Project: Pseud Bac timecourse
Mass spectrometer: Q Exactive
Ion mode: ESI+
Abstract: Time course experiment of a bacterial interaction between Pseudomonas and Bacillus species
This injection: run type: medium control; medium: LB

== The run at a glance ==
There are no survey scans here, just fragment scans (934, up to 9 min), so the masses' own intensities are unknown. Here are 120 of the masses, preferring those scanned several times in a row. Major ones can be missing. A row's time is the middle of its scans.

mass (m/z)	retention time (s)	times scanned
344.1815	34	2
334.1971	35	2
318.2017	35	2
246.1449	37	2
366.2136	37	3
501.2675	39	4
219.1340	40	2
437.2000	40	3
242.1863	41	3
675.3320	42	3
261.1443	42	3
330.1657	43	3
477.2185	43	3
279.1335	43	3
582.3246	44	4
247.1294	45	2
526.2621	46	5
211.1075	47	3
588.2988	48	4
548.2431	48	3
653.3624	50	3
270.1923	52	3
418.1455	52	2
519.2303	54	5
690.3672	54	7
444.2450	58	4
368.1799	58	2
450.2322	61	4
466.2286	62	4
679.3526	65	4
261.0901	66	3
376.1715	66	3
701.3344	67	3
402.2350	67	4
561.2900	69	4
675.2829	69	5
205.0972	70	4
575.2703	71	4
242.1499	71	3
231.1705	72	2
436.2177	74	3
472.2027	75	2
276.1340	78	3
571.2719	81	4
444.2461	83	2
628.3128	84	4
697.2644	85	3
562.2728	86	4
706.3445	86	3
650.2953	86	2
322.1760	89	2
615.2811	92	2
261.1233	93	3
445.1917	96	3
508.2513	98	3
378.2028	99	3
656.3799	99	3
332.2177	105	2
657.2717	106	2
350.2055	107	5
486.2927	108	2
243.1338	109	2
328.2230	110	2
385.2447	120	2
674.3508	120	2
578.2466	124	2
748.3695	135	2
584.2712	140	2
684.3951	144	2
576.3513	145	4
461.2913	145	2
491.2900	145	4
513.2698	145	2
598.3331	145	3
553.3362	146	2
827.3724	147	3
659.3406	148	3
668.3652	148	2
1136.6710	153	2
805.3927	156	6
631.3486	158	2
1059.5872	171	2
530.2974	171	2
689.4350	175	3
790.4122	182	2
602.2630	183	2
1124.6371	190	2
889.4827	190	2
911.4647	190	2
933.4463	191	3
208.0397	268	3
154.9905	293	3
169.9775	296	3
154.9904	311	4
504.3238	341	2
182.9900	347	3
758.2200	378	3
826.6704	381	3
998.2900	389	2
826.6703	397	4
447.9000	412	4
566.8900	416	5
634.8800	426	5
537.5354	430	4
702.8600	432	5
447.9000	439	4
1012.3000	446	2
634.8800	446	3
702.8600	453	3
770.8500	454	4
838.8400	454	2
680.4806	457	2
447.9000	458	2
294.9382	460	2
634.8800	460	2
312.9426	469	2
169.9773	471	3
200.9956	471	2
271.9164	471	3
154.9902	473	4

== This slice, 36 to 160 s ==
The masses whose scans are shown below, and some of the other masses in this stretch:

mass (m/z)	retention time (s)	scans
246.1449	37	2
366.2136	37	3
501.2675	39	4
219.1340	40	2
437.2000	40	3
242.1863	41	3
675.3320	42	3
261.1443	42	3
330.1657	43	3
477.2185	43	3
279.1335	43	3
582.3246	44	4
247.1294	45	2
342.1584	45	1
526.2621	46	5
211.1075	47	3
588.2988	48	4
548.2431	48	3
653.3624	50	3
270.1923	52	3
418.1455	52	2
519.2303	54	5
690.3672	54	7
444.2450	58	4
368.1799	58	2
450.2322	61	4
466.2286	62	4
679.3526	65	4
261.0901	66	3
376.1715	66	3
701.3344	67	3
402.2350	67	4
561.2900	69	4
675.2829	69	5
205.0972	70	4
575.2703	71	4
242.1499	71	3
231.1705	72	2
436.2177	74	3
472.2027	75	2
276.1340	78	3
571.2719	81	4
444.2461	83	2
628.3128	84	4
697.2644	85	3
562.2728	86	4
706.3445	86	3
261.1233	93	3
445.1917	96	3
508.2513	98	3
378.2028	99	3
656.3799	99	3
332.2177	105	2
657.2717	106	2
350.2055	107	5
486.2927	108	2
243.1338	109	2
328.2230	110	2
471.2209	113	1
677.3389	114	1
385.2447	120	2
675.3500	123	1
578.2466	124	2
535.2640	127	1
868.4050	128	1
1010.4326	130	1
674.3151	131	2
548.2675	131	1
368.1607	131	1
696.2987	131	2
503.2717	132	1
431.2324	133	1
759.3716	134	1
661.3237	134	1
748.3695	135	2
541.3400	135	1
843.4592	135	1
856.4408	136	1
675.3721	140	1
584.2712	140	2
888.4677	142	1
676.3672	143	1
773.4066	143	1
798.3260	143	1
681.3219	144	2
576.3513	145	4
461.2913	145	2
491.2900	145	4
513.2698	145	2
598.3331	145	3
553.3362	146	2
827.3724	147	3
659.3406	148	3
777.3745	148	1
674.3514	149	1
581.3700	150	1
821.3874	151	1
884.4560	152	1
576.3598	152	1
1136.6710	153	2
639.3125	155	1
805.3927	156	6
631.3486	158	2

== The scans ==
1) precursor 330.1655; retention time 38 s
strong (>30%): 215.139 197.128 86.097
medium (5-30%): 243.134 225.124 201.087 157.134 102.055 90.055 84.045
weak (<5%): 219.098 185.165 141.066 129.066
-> Ion formula probably C14H24N3O6+. Estimated probability 0.76.
Fragment ions: 84.045: C4H6NO+; 86.097: C5H12N+; 90.055: C3H8NO2+; 102.055: C4H8NO2+; 129.066: C5H9N2O2+; 141.066: C6H9N2O2+ (C8H15NO4 lost); 157.134: C8H17N2O+ (C6H7NO5 lost); 197.128: C10H17N2O2+ (C4H7NO4 lost); 201.087: C8H13N2O4+ (C6H11NO2 lost); 215.139: C10H19N2O3+ (C4H5NO3 lost); 219.098: C8H15N2O5+ (C6H9NO lost); 225.124: C11H17N2O3+ (C3H7NO3 lost); 243.134: C11H19N2O4+ (C3H5NO2 lost)

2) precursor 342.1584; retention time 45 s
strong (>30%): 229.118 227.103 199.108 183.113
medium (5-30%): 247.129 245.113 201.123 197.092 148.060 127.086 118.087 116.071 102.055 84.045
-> By mass alone: 118.087 C5H12NO2+, 116.071 C5H10NO2+, 102.055 C4H8NO2+, 84.045 C4H6NO+. No formula scored well. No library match.

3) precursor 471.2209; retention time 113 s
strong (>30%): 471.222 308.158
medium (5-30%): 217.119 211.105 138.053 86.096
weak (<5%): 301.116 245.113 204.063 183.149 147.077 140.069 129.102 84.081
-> Ion formula probably C22H32N4NaO6+. Estimated probability 0.51.
Fragment ions: 84.081: C5H10N+; 86.096: C5H12N+; 129.102: C6H13N2O+; 138.053: C5H9NNaO2+; 147.077: C5H11N2O3+; 183.149: C10H19N2O+; 204.063: C9H11NNaO3+; 211.105: C8H16N2NaO3+; 245.113: C10H17N2O5+; 301.116: C14H18N2NaO4+ (C8H14N2O2 lost); 308.158: C13H23N3NaO4+ (C9H9NO2 lost); 471.222: precursor

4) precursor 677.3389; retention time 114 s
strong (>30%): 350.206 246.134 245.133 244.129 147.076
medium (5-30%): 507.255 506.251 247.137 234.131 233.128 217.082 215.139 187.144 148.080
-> Likely formula C28H48N6O13 ([M+H]+, ion C28H49N6O13+). This scan alone may not settle the call. Estimated probability 0.81.
Fragment ions: 147.076: C5H11N2O3+; 187.144: C9H19N2O2+; 215.139: C10H19N2O3+; 233.128: C13H17N2O2+; 244.129: C10H18N3O4+; 245.133: C19H17+; 506.251: C25H36N3O8+; 507.255: C22H39N2O11+ (C6H10N4O2 lost)

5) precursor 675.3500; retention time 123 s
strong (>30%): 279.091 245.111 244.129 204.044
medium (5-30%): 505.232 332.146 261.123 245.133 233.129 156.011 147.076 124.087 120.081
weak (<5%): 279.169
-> By mass alone: 147.076 C5H11N2O3+, 124.087 C6H10N3+, 120.081 C8H10N+. No formula scored well. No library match.

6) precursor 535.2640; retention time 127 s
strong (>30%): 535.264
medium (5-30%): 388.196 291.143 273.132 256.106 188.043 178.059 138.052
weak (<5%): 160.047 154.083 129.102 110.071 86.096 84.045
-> Tentatively Angiotensin I/II (5-8), CCC(C)C(N)C(=O)NC(Cc1cnc[nH]1)C(=O)N1CCCC1C(=O)NC(Cc1ccccc1)C(=O)O or a related isomer (C26H36N6O5, [M+Na]+). Estimated probability 0.52. Class: Polypeptides.
Fragment ions: 84.045: C4H6NO+; 86.096: C5H12N+; 110.071: C5H8N3+; 129.102: C6H13N2O+; 138.052: C5H9NNaO2+; 154.083: C6H13NNaO2+; 178.059: C6H9N3NaO2+; 188.043: C7H7N3NaO2+; 256.106: C12H15N3NaO2+; 388.196: C17H27N5NaO4+ (C9H9NO lost); 535.264: precursor
Candidates for C26H36N6O5 [M+Na]+, with the chance of each: Angiotensin I/II (5-8), CCC(C)C(N)C(=O)NC(Cc1cnc[nH]1)C(=O)N1CCCC1C(=O)NC(Cc1ccccc1)C(=O)O: 0.18; CC(C)CC(N)C(=O)NC(Cc1cnc[nH]1)C(=O)N1CCCC1C(=O)NC(Cc1ccccc1)C(=O)O (in silico): 0.05; none of these: 0.77

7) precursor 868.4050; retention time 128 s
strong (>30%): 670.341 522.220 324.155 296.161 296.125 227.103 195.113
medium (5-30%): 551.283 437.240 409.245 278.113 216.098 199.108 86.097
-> Likely formula C37H57N9O15 ([M+H]+, ion C37H58N9O15+). Estimated probability 0.81.
Fragment ions: 86.097: C5H12N+; 195.113: C10H15N2O2+; 199.108: C9H15N2O3+

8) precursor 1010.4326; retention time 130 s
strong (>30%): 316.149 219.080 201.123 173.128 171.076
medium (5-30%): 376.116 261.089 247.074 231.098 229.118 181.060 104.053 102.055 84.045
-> By mass alone: 171.076 C7H11N2O3+, 102.055 C4H8NO2+, 84.045 C4H6NO+. No formula scored well. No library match.

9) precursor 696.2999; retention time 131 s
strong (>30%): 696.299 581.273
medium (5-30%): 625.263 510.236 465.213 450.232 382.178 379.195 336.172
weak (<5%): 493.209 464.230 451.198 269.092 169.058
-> Likely formula C28H47N7O10S ([M+Na]+, ion C28H47N7NaO10S+). Estimated probability 0.79.
Fragment ions: 169.058: C5H10N2NaO3+; 696.299: precursor

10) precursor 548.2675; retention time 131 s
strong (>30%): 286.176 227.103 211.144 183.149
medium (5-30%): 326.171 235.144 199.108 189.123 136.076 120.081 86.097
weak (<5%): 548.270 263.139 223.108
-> Likely formula C26H37N5O8 ([M+H]+, ion C26H38N5O8+). Estimated probability 0.77.
Fragment ions: 86.097: C5H12N+; 120.081: C8H10N+; 136.076: C8H10NO+; 183.149: C10H19N2O+; 189.123: C8H17N2O3+; 199.108: C9H15N2O3+; 211.144: C11H19N2O2+; 223.108: C11H15N2O3+; 227.103: C10H15N2O4+; 235.144: C13H19N2O2+; 263.139: C14H19N2O3+; 286.176: C13H24N3O4+; 326.171: C15H24N3O5+; 548.270: precursor

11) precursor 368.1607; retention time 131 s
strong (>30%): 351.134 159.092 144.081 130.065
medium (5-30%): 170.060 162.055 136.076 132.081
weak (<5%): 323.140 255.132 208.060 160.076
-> Likely Tryptophyltyrosine, NC(Cc1c[nH]c2ccccc12)C(=O)NC(Cc1ccc(O)cc1)C(=O)O or a close isomer (C20H21N3O4, [M+H]+). Estimated probability 0.72. Class: Carboxylic acids and derivatives.
Fragment ions: 130.065: C9H8N+; 132.081: C9H10N+; 136.076: C8H10NO+; 144.081: C10H10N+; 159.092: C10H11N2+; 162.055: C9H8NO2+; 170.060: C11H8NO+ (C9H14N2O3 lost); 351.134: C20H19N2O4+ (NH3 lost)

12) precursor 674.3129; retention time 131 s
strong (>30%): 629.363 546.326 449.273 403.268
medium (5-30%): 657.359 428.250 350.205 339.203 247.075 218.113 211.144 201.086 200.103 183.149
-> Elutes with scan 9, and together they fit one molecule, C28H47N7O10S, as [M+Na]+ there and [M+H]+ here. That would make the ion C28H48N7O10S+.
Fragment ions: 183.149: C10H19N2O+; 200.103: C8H14N3O3+; 201.086: C8H13N2O4+; 211.144: C11H19N2O2+; 218.113: C8H16N3O4+

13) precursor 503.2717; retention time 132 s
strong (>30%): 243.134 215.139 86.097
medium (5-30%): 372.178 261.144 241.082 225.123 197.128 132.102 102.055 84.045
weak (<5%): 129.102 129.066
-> Tentatively CC(C)CC(N)C(=O)NC(CCC(=O)O)C(=O)NC(CCC(=O)O)C(=O)NC(CC(C)C)C(=O)O or a related isomer (C22H38N4O9, [M+H]+). Estimated probability 0.52. Class: Polypeptides.
Fragment ions: 84.045: C4H6NO+; 86.097: C5H12N+; 102.055: C4H8NO2+; 129.102: C6H13N2O+; 132.102: C6H14NO2+; 197.128: C10H17N2O2+; 215.139: C10H19N2O3+; 225.123: C11H17N2O3+; 241.082: C10H13N2O5+; 243.134: C11H19N2O4+; 261.144: C11H21N2O5+; 372.178: C16H26N3O7+ (C6H13NO2 lost)
Candidates for C22H38N4O9 [M+H]+, with the chance of each: CC(C)CC(N)C(=O)NC(CCC(=O)O)C(=O)NC(CCC(=O)O)C(=O)NC(CC(C)C)C(=O)O: 0.34; none of these: 0.66

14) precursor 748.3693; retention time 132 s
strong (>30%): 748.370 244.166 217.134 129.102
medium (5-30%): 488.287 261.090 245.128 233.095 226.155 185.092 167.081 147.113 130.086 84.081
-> Likely CSCCC(NC(=O)C(N)CCC(=O)O)C(=O)N1CCCC1C(=O)NC(Cc1ccccc1)C(=O)N1CCCC1C(=O)NC(CCCCN)C(=O)O or a close isomer (C35H53N7O9S, [M+H]+). Estimated probability 0.78. Class: Polypeptides.
Fragment ions: 84.081: C5H10N+; 129.102: C6H13N2O+; 130.086: C6H12NO2+; 147.113: C6H15N2O2+; 167.081: C8H11N2O2+; 185.092: C8H13N2O3+; 217.134: C13H17N2O+; 226.155: C11H20N3O2+; 244.166: C11H22N3O3+; 245.128: C14H17N2O2+; 748.370: precursor

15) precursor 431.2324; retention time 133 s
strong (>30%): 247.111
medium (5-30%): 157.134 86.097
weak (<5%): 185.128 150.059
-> Tentatively CCC(C)C(NC(=O)C(C)N)C(=O)N1CCCC1C(=O)NC(CCSC)C(=O)O or a related isomer (C19H34N4O5S, [M+H]+). Estimated probability 0.51. Class: Polypeptides.
Fragment ions: 86.097: C5H12N+; 157.134: C8H17N2O+; 247.111: C10H19N2O3S+ (C9H16N2O2 lost)
Candidates for C19H34N4O5S [M+H]+, with the chance of each: CCC(C)C(NC(=O)C(C)N)C(=O)N1CCCC1C(=O)NC(CCSC)C(=O)O: 0.35; CSCCC(NC(=O)C1CCCN1C(=O)C(CC(C)C)NC(=O)C(C)N)C(=O)O: 0.18; none of these: 0.47

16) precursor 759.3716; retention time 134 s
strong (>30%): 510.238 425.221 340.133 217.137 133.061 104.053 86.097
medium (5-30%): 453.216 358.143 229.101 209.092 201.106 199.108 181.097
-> Ion formula probably C32H55N8O11S+. Estimated probability 0.64.
Fragment ions: 86.097: C5H12N+; 104.053: C4H10NS+; 133.061: C4H9N2O3+; 217.137: C10H21N2OS+

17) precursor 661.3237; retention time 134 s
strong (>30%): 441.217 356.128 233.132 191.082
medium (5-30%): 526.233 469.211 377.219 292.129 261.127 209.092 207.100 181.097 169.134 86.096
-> By mass alone: 86.096 C5H12N+. Tentative formulas, best first: C36H45N4O8+ 0.13. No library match.

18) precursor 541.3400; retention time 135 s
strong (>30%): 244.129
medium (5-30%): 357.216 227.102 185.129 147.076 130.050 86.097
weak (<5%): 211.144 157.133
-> By mass alone: 147.076 C5H11N2O3+, 130.050 C5H8NO3+, 86.097 C5H12N+. Tentative formulas, best first: C28H50N2O6P+ 0.08. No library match.

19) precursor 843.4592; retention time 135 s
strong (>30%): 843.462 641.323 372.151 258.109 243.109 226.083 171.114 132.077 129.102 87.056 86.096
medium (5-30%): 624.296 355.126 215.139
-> Ion formula probably C36H63N10O13+. Another ion of the same compound would help confirm this. Estimated probability 0.65.
Fragment ions: 86.096: C5H12N+; 87.056: C3H7N2O+; 129.102: C6H13N2O+; 132.077: C4H10N3O2+; 171.114: C8H15N2O2+; 215.139: C10H19N2O3+; 843.462: precursor

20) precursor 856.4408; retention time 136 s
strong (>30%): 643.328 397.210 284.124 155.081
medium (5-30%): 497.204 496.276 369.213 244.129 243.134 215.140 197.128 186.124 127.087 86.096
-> Likely formula C37H61N9O14 ([M+H]+, ion C37H62N9O14+). Estimated probability 0.76. Class: Carboxylic acids and derivatives. This scan alone may not settle the call.
Fragment ions: 86.096: C5H12N+; 127.087: C6H11N2O+; 155.081: C7H11N2O2+; 186.124: C8H16N3O2+; 197.128: C10H17N2O2+; 215.140: C10H19N2O3+

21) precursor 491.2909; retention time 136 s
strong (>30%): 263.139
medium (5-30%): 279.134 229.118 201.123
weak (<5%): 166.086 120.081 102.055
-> Tentative formulas, best first: C30H39N2O4+ 0.60. The first would be C30H38N2O4 as [M+H]+. If C30H39N2O4+: fragment formulas: 279.134 C14H19N2O4+, 263.139 C14H19N2O3+, 229.118 C10H17N2O4+, 201.123 C9H17N2O3+, 166.086 C9H12NO2+. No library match.

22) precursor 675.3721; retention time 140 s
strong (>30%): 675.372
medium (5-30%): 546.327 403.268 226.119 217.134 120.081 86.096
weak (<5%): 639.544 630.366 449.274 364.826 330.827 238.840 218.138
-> Losses from the precursor: C5H7NO3 to 546.327. By mass alone: 120.081 C8H10N+, 86.096 C5H12N+. No formula scored well. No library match.

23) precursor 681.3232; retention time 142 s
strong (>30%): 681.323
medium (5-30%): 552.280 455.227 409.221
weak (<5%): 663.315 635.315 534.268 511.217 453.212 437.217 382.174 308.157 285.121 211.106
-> Tentatively CC(NC(=O)C(N)C(C)C)C(=O)N1CCCC1C(=O)NC(Cc1ccccc1)C(=O)N1CCCC1C(=O)NC(CCC(=O)O)C(=O)O or a related isomer (C32H46N6O9, [M+Na]+). Estimated probability 0.51.
Fragment ions: 211.106: C8H16N2NaO3+; 552.280: C27H39N5NaO6+ (C5H7NO3 lost); 635.315: C31H44N6NaO7+ (CH2O2 lost); 663.315: C32H44N6NaO8+ (H2O lost); 681.323: precursor
Candidates for C32H46N6O9 [M+Na]+, with the chance of each: CC(NC(=O)C(N)C(C)C)C(=O)N1CCCC1C(=O)NC(Cc1ccccc1)C(=O)N1CCCC1C(=O)NC(CCC(=O)O)C(=O)O: 0.35; none of these: 0.65

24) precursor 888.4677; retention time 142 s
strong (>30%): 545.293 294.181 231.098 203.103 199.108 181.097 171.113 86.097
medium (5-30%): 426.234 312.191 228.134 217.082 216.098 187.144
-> Likely formula C38H65N9O15 ([M+H]+, ion C38H66N9O15+). Estimated probability 0.80. Class: Polypeptides.
Fragment ions: 86.097: C5H12N+; 171.113: C8H15N2O2+; 181.097: C9H13N2O2+; 187.144: C9H19N2O2+; 199.108: C9H15N2O3+; 228.134: C10H18N3O3+; 294.181: C15H24N3O3+

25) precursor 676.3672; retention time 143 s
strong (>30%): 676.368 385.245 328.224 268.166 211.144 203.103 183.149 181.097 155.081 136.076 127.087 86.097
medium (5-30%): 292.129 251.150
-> Comes out with scan 23, and together they fit one molecule, C32H46N6O9, as [M+Na]+ there and [M+NH4]+ here. Going by this scan only: Ion formula probably C30H51N7NaO9+. This scan alone may not settle the call. Estimated probability 0.52.
Fragment ions: 86.097: C5H12N+; 127.087: C6H11N2O+; 136.076: C8H10NO+; 155.081: C7H11N2O2+; 181.097: C9H13N2O2+; 183.149: C10H19N2O+; 211.144: C11H19N2O2+; 676.368: precursor
Candidates for C30H51N7O9 [M+Na]+, with the chance of each: CCC(C)C(NC(=O)C(N)CC(N)=O)C(=O)N1CCCC1C(=O)N1CCCC1C(=O)NC(CC(C)C)C(=O)NC(C(=O)O)C(C)O: 0.24; CC(C)CC(NC(=O)C1CCCN1C(=O)C1CCCN1C(=O)C(CC(C)C)NC(=O)C(N)CC(N)=O)C(=O)NC(C(=O)O)C(C)O: 0.03; none of these: 0.73

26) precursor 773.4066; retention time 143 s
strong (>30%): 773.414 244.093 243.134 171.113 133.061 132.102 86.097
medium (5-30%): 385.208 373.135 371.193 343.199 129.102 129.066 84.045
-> By mass alone: 129.102 C6H13N2O+, 129.066 C5H9N2O2+, 86.097 C5H12N+, 84.045 C4H6NO+. No formula scored well. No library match.

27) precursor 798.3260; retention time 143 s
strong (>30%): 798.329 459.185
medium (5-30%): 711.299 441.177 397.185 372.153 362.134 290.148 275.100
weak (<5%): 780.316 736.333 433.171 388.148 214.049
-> Likely formula C35H49N7O13 ([M+Na]+, ion C35H49N7NaO13+). Another ion of the same compound would help confirm this. Estimated probability 0.85.
Fragment ions: 780.316: C35H47N7NaO12+ (H2O lost); 798.329: precursor

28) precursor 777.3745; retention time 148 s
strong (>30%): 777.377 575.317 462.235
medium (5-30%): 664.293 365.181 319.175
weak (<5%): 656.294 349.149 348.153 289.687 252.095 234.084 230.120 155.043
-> Ion formula probably C33H54N8NaO12+. Estimated probability 0.74.

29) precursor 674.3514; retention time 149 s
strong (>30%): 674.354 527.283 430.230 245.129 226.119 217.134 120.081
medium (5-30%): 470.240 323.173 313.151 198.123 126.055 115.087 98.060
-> Likely CC(C)C(NC(=O)C(CO)NC(=O)C(CCC(N)=O)NC(=O)C1CCCN1C(=O)C1CCCN1C(=O)C(N)Cc1ccccc1)C(=O)O or a close isomer (C32H47N7O9, [M+H]+). Estimated probability 0.75. Class: Polypeptides.
Fragment ions: 98.060: C5H8NO+; 115.087: C5H11N2O+; 120.081: C8H10N+; 126.055: C6H8NO2+; 198.123: C9H16N3O2+; 217.134: C13H17N2O+; 226.119: C10H16N3O3+; 245.129: C14H17N2O2+; 430.230: C18H32N5O7+; 527.283: C23H39N6O8+ (C9H9NO lost); 674.354: precursor

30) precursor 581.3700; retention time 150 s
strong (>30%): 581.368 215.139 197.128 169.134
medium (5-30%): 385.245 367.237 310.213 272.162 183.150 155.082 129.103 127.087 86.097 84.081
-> Tentatively CC(C)CC(NC(=O)C(NC(=O)C1CCCN1)C(C)C)C(=O)NCC(=O)N1CCCC1C(=O)NC(C(=O)O)C(C)C or a related isomer (C28H48N6O7, [M+H]+). Estimated probability 0.51. Class: Polypeptides.
Fragment ions: 84.081: C5H10N+; 86.097: C5H12N+; 127.087: C6H11N2O+; 129.103: C6H13N2O+; 155.082: C7H11N2O2+; 169.134: C9H17N2O+; 183.150: C10H19N2O+; 197.128: C10H17N2O2+; 215.139: C10H19N2O3+; 272.162: C12H22N3O4+; 310.213: C16H28N3O3+; 367.237: C20H33NO5+•; 385.245: C18H33N4O5+ (C10H16N2O2 lost); 581.368: precursor
Candidates for C28H48N6O7 [M+H]+, with the chance of each: CC(C)CC(NC(=O)C(NC(=O)C1CCCN1)C(C)C)C(=O)NCC(=O)N1CCCC1C(=O)NC(C(=O)O)C(C)C: 0.42; none of these: 0.58

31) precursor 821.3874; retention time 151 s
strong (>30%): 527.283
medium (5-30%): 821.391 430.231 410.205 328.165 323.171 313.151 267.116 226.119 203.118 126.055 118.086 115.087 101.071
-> By mass alone: 118.086 C5H12NO2+, 115.087 C5H11N2O+, 101.071 C4H9N2O+. No formula scored well. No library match.

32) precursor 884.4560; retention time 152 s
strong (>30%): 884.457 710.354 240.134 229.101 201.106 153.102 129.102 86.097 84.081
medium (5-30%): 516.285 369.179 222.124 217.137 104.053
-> By mass alone: 86.097 C5H12N+, 84.081 C5H10N+. No formula scored well. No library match.

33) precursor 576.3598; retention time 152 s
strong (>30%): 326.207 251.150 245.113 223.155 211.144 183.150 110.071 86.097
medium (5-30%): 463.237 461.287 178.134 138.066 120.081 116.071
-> By mass alone: 138.066 C6H8N3O+, 120.081 C8H10N+, 116.071 C5H10NO2+, 86.097 C5H12N+. No formula scored well. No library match.

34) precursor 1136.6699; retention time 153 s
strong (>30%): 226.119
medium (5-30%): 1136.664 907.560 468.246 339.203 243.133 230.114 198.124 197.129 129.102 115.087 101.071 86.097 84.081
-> By mass alone: 115.087 C5H11N2O+, 101.071 C4H9N2O+, 86.097 C5H12N+, 84.081 C5H10N+. No formula scored well. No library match.

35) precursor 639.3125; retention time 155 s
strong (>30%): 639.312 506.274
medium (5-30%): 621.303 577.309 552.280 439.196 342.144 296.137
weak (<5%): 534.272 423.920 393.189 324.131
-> Likely formula C30H44N6O8 ([M+Na]+, ion C30H44N6NaO8+). Estimated probability 0.99. Class: Polypeptides.
Fragment ions: 296.137: C15H19N3NaO2+; 577.309: C29H42N6NaO5+ (CH2O3 lost); 621.303: C30H42N6NaO7+ (H2O lost); 639.312: precursor

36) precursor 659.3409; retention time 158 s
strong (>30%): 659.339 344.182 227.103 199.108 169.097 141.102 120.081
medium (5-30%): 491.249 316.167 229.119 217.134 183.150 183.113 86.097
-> This mass peaks at the same time as that of scan 23, and together they fit one molecule, C32H46N6O9, as [M+Na]+ there and [M+H]+ here. So this ion is probably C32H47N6O9+.
Fragment ions: 86.097: C5H12N+; 120.081: C8H10N+; 141.102: C7H13N2O+; 169.097: C8H13N2O2+; 183.113: C9H15N2O2+; 183.150: C10H19N2O+; 199.108: C9H15N2O3+; 217.134: C13H17N2O+; 316.167: C17H22N3O3+; 344.182: C15H26N3O6+; 491.249: C24H35N4O7+ (C8H12N2O2 lost); 659.339: precursor
Candidates for C32H46N6O9 [M+H]+, with the chance of each: CC(N)C(=O)N1CCCC1C(=O)NC(Cc1ccccc1)C(=O)N1CCCC1C(=O)NC(CCC(=O)O)C(=O)NC(C(=O)O)C(C)C (in silico): 0.23; none of these: 0.77

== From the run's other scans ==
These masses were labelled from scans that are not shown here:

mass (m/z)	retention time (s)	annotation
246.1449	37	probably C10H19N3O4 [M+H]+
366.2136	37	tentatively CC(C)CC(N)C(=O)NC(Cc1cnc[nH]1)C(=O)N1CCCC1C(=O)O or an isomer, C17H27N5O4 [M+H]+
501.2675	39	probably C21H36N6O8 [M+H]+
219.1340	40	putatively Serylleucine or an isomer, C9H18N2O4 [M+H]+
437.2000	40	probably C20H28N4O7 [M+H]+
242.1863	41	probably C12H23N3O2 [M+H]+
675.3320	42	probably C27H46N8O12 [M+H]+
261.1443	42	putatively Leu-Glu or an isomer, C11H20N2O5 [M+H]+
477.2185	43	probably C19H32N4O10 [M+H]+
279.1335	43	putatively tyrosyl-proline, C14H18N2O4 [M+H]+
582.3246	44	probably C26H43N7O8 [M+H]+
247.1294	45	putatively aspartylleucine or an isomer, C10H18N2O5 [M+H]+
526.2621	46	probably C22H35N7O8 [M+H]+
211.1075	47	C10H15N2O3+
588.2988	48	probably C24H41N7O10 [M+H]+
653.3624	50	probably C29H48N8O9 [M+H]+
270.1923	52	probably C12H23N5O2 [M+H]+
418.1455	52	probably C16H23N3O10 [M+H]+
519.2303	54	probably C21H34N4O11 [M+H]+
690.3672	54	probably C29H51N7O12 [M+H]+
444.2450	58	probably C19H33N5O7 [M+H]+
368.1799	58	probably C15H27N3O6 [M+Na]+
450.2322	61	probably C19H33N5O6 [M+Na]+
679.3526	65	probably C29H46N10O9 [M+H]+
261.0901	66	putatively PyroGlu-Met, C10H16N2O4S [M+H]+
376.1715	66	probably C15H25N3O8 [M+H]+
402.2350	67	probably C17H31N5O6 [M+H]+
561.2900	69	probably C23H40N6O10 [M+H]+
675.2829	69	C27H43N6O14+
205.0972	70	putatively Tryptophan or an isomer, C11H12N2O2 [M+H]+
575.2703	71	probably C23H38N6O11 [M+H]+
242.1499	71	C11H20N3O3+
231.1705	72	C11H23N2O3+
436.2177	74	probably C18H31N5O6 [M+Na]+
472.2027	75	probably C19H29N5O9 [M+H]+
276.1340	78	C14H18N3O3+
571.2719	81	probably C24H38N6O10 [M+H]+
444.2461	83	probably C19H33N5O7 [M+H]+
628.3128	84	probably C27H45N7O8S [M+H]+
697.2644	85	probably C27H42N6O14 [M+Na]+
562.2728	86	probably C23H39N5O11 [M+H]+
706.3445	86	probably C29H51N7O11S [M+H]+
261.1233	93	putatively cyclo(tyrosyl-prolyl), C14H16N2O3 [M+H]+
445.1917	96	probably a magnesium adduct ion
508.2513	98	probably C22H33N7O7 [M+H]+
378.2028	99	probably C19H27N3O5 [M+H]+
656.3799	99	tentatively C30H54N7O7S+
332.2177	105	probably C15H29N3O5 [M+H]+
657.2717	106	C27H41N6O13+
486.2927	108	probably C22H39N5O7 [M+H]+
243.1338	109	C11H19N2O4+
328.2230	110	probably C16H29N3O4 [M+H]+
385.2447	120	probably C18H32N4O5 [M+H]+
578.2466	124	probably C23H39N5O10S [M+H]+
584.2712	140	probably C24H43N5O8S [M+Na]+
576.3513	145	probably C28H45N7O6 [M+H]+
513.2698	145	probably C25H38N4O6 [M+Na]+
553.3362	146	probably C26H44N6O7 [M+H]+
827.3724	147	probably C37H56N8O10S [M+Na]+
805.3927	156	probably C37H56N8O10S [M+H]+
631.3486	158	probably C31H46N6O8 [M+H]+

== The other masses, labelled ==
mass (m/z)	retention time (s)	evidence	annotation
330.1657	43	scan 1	tentatively C14H24N3O6+
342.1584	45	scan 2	no label
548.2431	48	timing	probably [M+Na]+ of the molecule that gives 526.2621 (C22H35N7O8)
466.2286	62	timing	probably [M+Na]+ of the molecule that gives 444.2450 (C19H33N5O7)
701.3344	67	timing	probably [M+Na]+ of the molecule that gives 679.3526 (C29H46N10O9)
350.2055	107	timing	probably [M+Na]+ of the molecule that gives 328.2230 (C16H29N3O4)
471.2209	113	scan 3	tentatively C22H32N4NaO6+
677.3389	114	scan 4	probably C28H48N6O13 [M+H]+
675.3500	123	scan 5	no label
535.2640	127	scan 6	tentatively Angiotensin I/II (5-8) or an isomer, C26H36N6O5 [M+Na]+
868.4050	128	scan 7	probably C37H57N9O15 [M+H]+
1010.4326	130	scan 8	no label
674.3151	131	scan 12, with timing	probably [M+H]+ of the molecule that gives 696.2987 (C28H47N7O10S)
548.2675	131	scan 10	probably C26H37N5O8 [M+H]+
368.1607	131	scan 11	likely Tryptophyltyrosine or an isomer, C20H21N3O4 [M+H]+
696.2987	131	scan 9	probably C28H47N7O10S [M+Na]+
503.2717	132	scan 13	tentatively CC(C)CC(N)C(=O)NC(CCC(=O)O)C(=O)NC(CCC(=O)O)C(=O)NC(CC(C)C)C(=O)O or an isomer, C22H38N4O9 [M+H]+
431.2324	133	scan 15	tentatively CCC(C)C(NC(=O)C(C)N)C(=O)N1CCCC1C(=O)NC(CCSC)C(=O)O or an isomer, C19H34N4O5S [M+H]+
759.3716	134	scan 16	tentatively C32H55N8O11S+
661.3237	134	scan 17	no label
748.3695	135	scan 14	likely CSCCC(NC(=O)C(N)CCC(=O)O)C(=O)N1CCCC1C(=O)NC(Cc1ccccc1)C(=O)N1CCCC1C(=O)NC(CCCCN)C(=O)O or an isomer, C35H53N7O9S [M+H]+
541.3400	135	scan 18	no label
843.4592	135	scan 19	tentatively C36H63N10O13+
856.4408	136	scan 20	probably C37H61N9O14 [M+H]+
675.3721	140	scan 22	no label
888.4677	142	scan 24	probably C38H65N9O15 [M+H]+
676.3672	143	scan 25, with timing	tentatively C30H51N7NaO9+, though it may just be [M+NH4]+ of the molecule that gives 681.3219 (C32H46N6O9)
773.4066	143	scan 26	no label
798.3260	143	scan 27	probably C35H49N7O13 [M+Na]+
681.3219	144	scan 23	tentatively CC(NC(=O)C(N)C(C)C)C(=O)N1CCCC1C(=O)NC(Cc1ccccc1)C(=O)N1CCCC1C(=O)NC(CCC(=O)O)C(=O)O or an isomer, C32H46N6O9 [M+Na]+
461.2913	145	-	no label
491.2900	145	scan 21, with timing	probably [M+H]+ of the molecule that gives 513.2698 (C25H38N4O6)
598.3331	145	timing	probably [M+Na]+ of the molecule that gives 576.3513 (C28H45N7O6)
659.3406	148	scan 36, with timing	probably [M+H]+ of the molecule that gives 681.3219 (C32H46N6O9)
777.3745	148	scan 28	tentatively C33H54N8NaO12+
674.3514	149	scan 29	likely CC(C)C(NC(=O)C(CO)NC(=O)C(CCC(N)=O)NC(=O)C1CCCN1C(=O)C1CCCN1C(=O)C(N)Cc1ccccc1)C(=O)O or an isomer, C32H47N7O9 [M+H]+
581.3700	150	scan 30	tentatively CC(C)CC(NC(=O)C(NC(=O)C1CCCN1)C(C)C)C(=O)NCC(=O)N1CCCC1C(=O)NC(C(=O)O)C(C)C or an isomer, C28H48N6O7 [M+H]+
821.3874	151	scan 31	no label
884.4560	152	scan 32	no label
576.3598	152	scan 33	no label
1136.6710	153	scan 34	no label
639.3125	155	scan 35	probably C30H44N6O8 [M+Na]+

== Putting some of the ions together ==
- At 46 s, 2 masses probably come from one molecule, C22H35N7O8: 526.2621 [M+H]+ and 548.2431 [M+Na]+.
- At 58 s, 2 masses probably come from one molecule, C19H33N5O7: 444.2450 [M+H]+ and 466.2286 [M+Na]+.
- At 65 s, 2 masses probably come from one molecule, C29H46N10O9: 679.3526 [M+H]+ and 701.3344 [M+Na]+.
- At 110 s, 2 masses probably come from one molecule, C16H29N3O4: 328.2230 [M+H]+ and 350.2055 [M+Na]+.
- At 131 s, 2 masses probably come from one molecule, C28H47N7O10S: 696.2987 [M+Na]+ and 674.3151 [M+H]+.
- At 144 s, 2 masses probably come from one molecule, tentatively CC(NC(=O)C(N)C(C)C)C(=O)N1CCCC1C(=O)NC(Cc1ccccc1)C(=O)N1CCCC1C(=O)NC(CCC(=O)O)C(=O)O or an isomer (C32H46N6O9): 681.3219 [M+Na]+ and 659.3406 [M+H]+.
- At 145 s, 2 masses probably come from one molecule, C28H45N7O6: 576.3513 [M+H]+ and 598.3331 [M+Na]+.
- At 145 s, 2 masses probably come from one molecule, C25H38N4O6: 513.2698 [M+Na]+ and 491.2900 [M+H]+.